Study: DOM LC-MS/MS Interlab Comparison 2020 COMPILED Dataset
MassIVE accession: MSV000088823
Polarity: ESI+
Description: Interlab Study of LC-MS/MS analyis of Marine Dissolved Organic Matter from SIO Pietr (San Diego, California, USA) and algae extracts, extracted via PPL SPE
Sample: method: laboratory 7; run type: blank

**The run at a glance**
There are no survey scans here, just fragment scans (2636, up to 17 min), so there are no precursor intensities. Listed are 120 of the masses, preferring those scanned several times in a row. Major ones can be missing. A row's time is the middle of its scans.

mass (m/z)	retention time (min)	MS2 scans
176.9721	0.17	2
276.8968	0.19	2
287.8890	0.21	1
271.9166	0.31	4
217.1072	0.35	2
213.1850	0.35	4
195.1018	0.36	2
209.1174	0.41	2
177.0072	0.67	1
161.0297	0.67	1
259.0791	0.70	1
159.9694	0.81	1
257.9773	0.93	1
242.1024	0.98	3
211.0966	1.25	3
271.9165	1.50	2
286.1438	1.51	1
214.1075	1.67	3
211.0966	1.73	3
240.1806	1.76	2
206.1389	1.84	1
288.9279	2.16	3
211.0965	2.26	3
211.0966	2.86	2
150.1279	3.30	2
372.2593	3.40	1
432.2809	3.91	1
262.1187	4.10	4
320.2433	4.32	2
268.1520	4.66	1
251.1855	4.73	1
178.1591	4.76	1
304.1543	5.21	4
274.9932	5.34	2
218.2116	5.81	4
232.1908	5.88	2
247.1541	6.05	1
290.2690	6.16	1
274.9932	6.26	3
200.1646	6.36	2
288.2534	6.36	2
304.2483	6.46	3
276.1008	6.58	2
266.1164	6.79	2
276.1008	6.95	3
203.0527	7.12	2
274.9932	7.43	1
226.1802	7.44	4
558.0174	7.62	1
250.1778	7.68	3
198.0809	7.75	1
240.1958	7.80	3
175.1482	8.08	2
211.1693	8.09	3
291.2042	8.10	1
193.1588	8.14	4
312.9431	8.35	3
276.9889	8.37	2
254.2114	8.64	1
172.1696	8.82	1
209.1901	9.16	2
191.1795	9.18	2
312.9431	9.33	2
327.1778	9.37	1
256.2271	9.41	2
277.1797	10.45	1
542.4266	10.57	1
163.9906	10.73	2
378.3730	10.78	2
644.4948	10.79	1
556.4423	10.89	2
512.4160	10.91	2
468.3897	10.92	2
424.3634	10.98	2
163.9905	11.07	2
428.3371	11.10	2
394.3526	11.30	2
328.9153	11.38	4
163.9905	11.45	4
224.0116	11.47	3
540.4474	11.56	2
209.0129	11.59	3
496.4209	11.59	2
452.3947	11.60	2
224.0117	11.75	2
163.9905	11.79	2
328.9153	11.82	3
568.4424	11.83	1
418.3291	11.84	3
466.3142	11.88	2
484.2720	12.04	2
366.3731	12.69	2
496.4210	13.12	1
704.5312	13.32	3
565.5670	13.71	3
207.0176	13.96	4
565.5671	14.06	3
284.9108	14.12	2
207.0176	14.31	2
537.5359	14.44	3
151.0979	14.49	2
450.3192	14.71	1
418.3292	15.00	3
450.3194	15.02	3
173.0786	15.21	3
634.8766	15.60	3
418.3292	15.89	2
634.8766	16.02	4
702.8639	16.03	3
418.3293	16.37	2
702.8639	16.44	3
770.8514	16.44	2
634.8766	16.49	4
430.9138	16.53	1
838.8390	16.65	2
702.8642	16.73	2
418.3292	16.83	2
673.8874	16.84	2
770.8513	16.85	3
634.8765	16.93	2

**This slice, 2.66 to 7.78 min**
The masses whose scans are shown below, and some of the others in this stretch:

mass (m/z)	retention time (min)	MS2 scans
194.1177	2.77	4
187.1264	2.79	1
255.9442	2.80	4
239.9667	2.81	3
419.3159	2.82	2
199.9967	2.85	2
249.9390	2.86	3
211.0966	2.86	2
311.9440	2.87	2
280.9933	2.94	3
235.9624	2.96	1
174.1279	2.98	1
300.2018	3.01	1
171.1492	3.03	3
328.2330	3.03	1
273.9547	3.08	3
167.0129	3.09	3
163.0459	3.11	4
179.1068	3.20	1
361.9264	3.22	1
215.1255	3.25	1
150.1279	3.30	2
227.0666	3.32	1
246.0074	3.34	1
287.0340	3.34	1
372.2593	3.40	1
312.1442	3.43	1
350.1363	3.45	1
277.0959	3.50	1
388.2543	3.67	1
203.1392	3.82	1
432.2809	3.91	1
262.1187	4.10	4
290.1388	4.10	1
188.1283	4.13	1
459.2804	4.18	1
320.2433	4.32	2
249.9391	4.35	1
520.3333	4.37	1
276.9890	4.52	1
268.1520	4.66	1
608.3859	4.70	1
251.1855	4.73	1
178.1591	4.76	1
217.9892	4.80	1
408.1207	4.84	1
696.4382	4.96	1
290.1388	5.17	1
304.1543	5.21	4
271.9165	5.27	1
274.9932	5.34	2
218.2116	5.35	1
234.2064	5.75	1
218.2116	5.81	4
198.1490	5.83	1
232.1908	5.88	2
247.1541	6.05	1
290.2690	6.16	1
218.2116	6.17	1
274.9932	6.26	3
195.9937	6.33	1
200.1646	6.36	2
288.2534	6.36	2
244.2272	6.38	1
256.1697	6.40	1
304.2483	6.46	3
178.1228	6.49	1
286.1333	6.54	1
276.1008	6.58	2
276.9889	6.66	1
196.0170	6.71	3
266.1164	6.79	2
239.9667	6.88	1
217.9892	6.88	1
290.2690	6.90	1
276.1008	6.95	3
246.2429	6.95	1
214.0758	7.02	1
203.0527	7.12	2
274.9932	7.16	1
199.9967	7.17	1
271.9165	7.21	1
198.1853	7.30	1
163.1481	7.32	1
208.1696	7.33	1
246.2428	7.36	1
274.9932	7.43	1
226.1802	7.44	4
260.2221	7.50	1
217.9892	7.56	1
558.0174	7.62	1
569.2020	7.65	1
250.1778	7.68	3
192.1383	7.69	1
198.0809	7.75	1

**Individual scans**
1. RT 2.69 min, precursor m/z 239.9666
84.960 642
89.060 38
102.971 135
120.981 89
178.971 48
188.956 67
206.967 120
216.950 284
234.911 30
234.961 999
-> Reads as inorganic or metal-containing ion.

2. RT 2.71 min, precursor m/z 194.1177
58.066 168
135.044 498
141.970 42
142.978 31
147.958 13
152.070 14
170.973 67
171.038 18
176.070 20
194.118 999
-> Likely formula C11H15NO2 ([M+H]+, ion C11H16NO2+). A better scan would help confirm this.
Assigned peaks: 58.066 = C3H8N+; 135.044 = C8H7O2+ (C3H9N lost); 194.118 = precursor

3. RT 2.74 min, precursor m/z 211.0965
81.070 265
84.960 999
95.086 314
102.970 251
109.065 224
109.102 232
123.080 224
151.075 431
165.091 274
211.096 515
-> Mass differences fit CH2O2 to 165.091, C2H4O2 to 151.075. Fragments with one fitting formula: 123.080 C8H11O+, 109.102 C8H13+, 109.065 C7H9O+, 95.086 C7H11+, 81.070 C6H9+. No formula scored well. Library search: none.

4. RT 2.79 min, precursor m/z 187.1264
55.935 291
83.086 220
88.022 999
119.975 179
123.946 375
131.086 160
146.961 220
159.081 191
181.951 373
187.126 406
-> Best ion formula, uncertain: C9H19N2S+. The call may need more than this one scan. Some main peaks are unassigned, so the spectrum may be mixed.

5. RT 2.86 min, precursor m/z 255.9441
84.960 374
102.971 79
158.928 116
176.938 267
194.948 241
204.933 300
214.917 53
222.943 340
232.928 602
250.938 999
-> Reads as inorganic or metal-containing ion.

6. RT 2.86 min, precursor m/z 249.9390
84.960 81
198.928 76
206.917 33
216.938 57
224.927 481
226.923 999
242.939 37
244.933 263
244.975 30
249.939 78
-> Reads as inorganic or metal-containing ion.

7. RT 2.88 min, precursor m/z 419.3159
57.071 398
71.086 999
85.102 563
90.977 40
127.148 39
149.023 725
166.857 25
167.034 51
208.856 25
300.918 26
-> Likely formula C26H42O4 ([M+H]+, ion C26H43O4+). Class: Benzene and substituted derivatives.
Assigned peaks: 57.071 = C4H9+; 71.086 = C5H11+; 85.102 = C6H13+; 149.023 = C8H5O3+; 167.034 = C8H7O4+

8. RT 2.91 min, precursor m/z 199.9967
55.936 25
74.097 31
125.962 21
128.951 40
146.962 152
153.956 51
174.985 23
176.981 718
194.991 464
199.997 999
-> Reads as inorganic or metal-containing ion.

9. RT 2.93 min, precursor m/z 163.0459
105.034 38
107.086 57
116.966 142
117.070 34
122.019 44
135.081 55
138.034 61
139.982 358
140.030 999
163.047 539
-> No formula scored well. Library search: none.

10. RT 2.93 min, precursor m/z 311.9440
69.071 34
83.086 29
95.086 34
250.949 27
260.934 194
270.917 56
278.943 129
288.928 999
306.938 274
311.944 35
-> Reads as inorganic or metal-containing ion.

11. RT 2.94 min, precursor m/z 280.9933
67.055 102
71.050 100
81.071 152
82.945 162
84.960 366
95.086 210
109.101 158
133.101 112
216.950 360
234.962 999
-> Reads as inorganic or metal-containing ion.

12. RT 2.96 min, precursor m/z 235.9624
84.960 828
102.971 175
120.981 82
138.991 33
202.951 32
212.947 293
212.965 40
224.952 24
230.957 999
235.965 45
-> Reads as inorganic or metal-containing ion.

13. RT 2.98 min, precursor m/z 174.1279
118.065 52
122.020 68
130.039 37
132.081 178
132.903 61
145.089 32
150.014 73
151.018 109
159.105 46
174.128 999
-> Likely formula C12H15N ([M+H]+, ion C12H16N+).

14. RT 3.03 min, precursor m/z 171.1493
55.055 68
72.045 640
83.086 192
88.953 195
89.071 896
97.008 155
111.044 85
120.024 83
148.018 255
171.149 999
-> Likely formula C9H18N2O ([M+H]+, ion C9H19N2O+).
Structure candidates for C9H18N2O [M+H]+, most likely first: 3-Cyclohexyl-1,1-dimethylurea, CN(C)C(=O)NC1CCCCC1, p=0.34; something else, p=0.66
Assigned peaks: 55.055 = C4H7+; 72.045 = C3H6NO+ (C6H13N lost); 83.086 = C6H11+ (C3H8N2O lost); 89.071 = C3H9N2O+ (C6H10 lost); 171.149 = precursor

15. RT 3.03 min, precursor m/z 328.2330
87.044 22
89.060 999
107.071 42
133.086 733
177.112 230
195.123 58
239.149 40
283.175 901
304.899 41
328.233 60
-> [M+NH4]+ of C14H30O7; best candidate, uncertain: CCOCCOCCOCCOCCOCCOCCO. Class: Organooxygen compounds.
Structure candidates for C14H30O7 [M+NH4]+, most likely first: CCOCCOCCOCCOCCOCCOCCO, p=0.63; something else, p=0.37
Assigned peaks: 89.060 = C4H9O2+; 107.071 = C4H11O3+; 133.086 = C6H13O3+; 177.112 = C8H17O4+; 195.123 = C8H19O5+; 239.149 = C10H23O6+ (C4H11NO lost); 328.233 = precursor

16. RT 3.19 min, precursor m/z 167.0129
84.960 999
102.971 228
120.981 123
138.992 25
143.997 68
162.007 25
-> Reads as inorganic or metal-containing ion.

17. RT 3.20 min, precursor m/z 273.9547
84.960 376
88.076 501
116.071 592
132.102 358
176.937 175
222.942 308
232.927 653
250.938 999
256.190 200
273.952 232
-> No formula scored well. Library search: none.

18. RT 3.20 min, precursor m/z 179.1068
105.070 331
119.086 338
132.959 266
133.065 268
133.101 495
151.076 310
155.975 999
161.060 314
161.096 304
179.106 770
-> The ion is C11H15O2+.
Assigned peaks: 105.070 = C8H9+ (C3H6O2 lost); 119.086 = C9H11+ (C2H4O2 lost); 133.065 = C9H9O+ (C2H6O lost); 133.101 = C10H13+ (CH2O2 lost); 151.076 = C9H11O2+ (C2H4 lost); 161.096 = C11H13O+ (H2O lost); 179.106 = precursor

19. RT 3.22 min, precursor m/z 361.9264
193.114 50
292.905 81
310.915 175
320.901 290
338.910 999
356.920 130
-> Reads as inorganic or metal-containing ion.

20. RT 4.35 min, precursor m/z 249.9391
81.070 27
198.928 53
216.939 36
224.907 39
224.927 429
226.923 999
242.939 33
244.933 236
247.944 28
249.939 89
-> Reads as inorganic or metal-containing ion.

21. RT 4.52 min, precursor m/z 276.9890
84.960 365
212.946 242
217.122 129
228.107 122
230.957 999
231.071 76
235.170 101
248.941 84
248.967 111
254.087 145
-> Reads as inorganic or metal-containing ion.

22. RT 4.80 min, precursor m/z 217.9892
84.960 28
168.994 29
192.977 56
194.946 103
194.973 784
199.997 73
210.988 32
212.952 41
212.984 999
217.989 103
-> Reads as inorganic or metal-containing ion.

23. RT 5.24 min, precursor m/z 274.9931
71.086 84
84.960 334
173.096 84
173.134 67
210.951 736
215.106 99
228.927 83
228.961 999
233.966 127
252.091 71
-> Reads as inorganic or metal-containing ion.

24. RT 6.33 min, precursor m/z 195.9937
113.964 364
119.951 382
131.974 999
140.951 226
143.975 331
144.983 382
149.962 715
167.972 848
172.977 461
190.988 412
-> Reads as inorganic or metal-containing ion.

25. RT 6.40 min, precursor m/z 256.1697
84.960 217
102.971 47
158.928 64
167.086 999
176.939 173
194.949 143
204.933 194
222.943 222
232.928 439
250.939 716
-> The ion is C17H22NO+. Some main peaks are unassigned, so the spectrum may be mixed.

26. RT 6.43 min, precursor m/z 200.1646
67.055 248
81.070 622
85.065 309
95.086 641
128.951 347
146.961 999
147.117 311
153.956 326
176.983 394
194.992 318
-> The ion is C11H22NO2+.

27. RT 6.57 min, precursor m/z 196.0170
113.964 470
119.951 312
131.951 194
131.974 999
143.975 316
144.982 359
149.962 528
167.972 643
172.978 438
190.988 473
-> Reads as inorganic or metal-containing ion.

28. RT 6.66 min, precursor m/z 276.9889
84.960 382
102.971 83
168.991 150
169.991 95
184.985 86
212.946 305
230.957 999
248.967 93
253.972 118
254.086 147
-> Reads as inorganic or metal-containing ion.

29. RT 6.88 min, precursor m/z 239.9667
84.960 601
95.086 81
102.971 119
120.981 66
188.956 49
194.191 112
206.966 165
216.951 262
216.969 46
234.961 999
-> Reads as inorganic or metal-containing ion.

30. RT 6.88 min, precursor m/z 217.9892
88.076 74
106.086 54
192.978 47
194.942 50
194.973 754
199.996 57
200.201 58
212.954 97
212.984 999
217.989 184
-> Reads as inorganic or metal-containing ion.

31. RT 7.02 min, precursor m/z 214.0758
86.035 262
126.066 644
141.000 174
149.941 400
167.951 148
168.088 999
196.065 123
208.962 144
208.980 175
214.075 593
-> Likely formula C7H11N5OS ([M+H]+, ion C7H12N5OS+).
Assigned peaks: 126.066 = C5H8N3O+ (C2H4N2S lost); 141.000 = C4H3N3OS+•; 168.088 = C6H10N5O+ (CH2S lost); 196.065 = C7H10N5S+ (H2O lost); 214.075 = precursor

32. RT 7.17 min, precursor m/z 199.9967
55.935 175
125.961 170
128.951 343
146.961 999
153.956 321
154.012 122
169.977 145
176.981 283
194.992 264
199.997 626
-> Likely iron adduct ion: FeC2H9N4O2Na+.

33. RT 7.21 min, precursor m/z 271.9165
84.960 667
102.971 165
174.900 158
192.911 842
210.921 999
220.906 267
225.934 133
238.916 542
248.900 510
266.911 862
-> Reads as inorganic or metal-containing ion.

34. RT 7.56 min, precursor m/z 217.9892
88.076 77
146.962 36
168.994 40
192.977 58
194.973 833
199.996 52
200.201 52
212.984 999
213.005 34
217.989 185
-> Reads as inorganic or metal-containing ion.

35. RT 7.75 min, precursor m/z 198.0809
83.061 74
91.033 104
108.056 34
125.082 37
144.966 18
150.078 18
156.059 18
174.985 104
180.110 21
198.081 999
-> The ion is C7H12N5S+. Class: Triazines.
Assigned peaks: 83.061 = C4H7N2+; 91.033 = C2H7N2S+; 108.056 = C5H6N3+ (C2H6N2S lost); 125.082 = C5H9N4+ (C2H3NS lost); 150.078 = C6H8N5+ (CH4S lost); 156.059 = C6H10N3S+ (CH2N2 lost); 198.081 = precursor

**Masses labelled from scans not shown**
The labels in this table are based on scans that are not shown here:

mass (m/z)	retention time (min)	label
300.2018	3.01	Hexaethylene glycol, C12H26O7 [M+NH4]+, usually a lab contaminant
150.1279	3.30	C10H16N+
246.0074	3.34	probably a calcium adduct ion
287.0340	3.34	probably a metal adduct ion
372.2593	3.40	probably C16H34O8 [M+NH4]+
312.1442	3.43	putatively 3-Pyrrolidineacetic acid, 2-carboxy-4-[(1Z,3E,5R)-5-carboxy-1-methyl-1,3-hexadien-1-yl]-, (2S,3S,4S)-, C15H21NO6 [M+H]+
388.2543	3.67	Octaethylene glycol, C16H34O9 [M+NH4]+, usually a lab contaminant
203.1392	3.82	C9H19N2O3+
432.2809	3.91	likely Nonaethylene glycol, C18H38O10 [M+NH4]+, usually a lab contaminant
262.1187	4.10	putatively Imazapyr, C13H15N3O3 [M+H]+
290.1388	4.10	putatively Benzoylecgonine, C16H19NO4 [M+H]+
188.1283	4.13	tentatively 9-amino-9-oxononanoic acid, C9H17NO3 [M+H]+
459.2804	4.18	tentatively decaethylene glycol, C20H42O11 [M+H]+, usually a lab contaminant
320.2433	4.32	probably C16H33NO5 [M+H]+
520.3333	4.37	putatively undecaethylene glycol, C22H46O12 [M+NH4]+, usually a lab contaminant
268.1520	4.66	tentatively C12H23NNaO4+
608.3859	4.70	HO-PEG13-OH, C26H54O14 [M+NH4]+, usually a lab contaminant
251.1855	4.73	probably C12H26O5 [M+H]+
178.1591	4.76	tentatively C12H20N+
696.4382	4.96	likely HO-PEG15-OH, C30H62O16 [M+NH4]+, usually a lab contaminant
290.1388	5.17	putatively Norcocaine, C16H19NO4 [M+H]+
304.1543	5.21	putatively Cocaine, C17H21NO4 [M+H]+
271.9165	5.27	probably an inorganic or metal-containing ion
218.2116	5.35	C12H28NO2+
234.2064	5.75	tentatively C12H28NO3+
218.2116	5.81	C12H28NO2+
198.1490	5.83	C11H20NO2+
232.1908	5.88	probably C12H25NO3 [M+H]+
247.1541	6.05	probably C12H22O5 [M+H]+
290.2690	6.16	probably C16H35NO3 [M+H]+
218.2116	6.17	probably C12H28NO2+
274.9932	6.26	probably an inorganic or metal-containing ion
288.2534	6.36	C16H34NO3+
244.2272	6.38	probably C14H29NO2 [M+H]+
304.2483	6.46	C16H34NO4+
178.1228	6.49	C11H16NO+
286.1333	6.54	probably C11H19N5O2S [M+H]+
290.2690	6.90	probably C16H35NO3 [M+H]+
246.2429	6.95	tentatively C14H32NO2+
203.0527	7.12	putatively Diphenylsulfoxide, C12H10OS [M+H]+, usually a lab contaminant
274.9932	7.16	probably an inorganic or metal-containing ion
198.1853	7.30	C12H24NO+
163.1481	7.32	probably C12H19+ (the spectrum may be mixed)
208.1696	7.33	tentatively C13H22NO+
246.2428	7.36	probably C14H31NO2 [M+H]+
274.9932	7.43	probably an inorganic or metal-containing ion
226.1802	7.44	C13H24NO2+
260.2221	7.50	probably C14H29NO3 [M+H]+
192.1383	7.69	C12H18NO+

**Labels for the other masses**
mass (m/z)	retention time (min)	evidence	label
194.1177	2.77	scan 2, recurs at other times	probably C11H15NO2 [M+H]+ (perhaps background, or a peak's tail)
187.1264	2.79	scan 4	tentatively C9H19N2S+ (the spectrum may be mixed)
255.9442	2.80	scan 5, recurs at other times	probably an inorganic or metal-containing ion (perhaps background, or a peak's tail)
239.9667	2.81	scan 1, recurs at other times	probably an inorganic or metal-containing ion (perhaps background, or a peak's tail)
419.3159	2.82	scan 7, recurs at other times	probably C26H42O4 [M+H]+ (perhaps background, or a peak's tail)
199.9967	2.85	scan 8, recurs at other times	probably an inorganic or metal-containing ion (perhaps background, or a peak's tail)
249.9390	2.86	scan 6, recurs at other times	probably an inorganic or metal-containing ion (perhaps background, or a peak's tail)
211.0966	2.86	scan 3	unknown
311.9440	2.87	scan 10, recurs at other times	probably an inorganic or metal-containing ion (perhaps background, or a peak's tail)
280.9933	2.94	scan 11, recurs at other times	probably an inorganic or metal-containing ion (perhaps background, or a peak's tail)
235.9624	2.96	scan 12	probably an inorganic or metal-containing ion
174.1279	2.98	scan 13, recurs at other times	probably C12H15N [M+H]+ (perhaps background, or a peak's tail)
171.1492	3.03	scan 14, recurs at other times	probably C9H18N2O [M+H]+ (perhaps background, or a peak's tail)
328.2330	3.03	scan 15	tentatively CCOCCOCCOCCOCCOCCOCCO, C14H30O7 [M+NH4]+, usually a lab contaminant
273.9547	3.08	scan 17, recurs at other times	unknown (perhaps background, or a peak's tail)
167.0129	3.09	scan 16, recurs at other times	probably an inorganic or metal-containing ion (perhaps background, or a peak's tail)
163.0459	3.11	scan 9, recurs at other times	unknown (perhaps background, or a peak's tail)
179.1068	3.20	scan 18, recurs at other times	C11H15O2+ (perhaps background, or a peak's tail)
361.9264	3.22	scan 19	probably an inorganic or metal-containing ion
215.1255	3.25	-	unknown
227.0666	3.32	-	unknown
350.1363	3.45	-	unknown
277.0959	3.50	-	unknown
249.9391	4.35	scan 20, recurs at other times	probably an inorganic or metal-containing ion (perhaps background, or a peak's tail)
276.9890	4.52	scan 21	probably an inorganic or metal-containing ion
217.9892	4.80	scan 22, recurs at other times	probably an inorganic or metal-containing ion (perhaps background, or a peak's tail)
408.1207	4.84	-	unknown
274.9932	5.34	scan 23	probably an inorganic or metal-containing ion
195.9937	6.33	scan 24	probably an inorganic or metal-containing ion
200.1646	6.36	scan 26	probably C11H22NO2+
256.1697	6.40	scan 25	probably C17H22NO+ (the spectrum may be mixed)
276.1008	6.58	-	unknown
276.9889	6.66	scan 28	probably an inorganic or metal-containing ion
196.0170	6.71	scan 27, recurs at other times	probably an inorganic or metal-containing ion (perhaps background, or a peak's tail)
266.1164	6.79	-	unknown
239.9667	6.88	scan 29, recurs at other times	probably an inorganic or metal-containing ion (perhaps background, or a peak's tail)
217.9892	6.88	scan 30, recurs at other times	probably an inorganic or metal-containing ion (perhaps background, or a peak's tail)
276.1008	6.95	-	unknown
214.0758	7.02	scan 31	probably C7H11N5OS [M+H]+
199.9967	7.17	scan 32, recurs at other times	probably an iron adduct ion (perhaps background, or a peak's tail)
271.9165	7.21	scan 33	probably an inorganic or metal-containing ion
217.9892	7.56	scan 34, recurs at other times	probably an inorganic or metal-containing ion (perhaps background, or a peak's tail)
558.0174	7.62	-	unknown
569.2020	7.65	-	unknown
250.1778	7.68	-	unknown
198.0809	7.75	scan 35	C7H12N5S+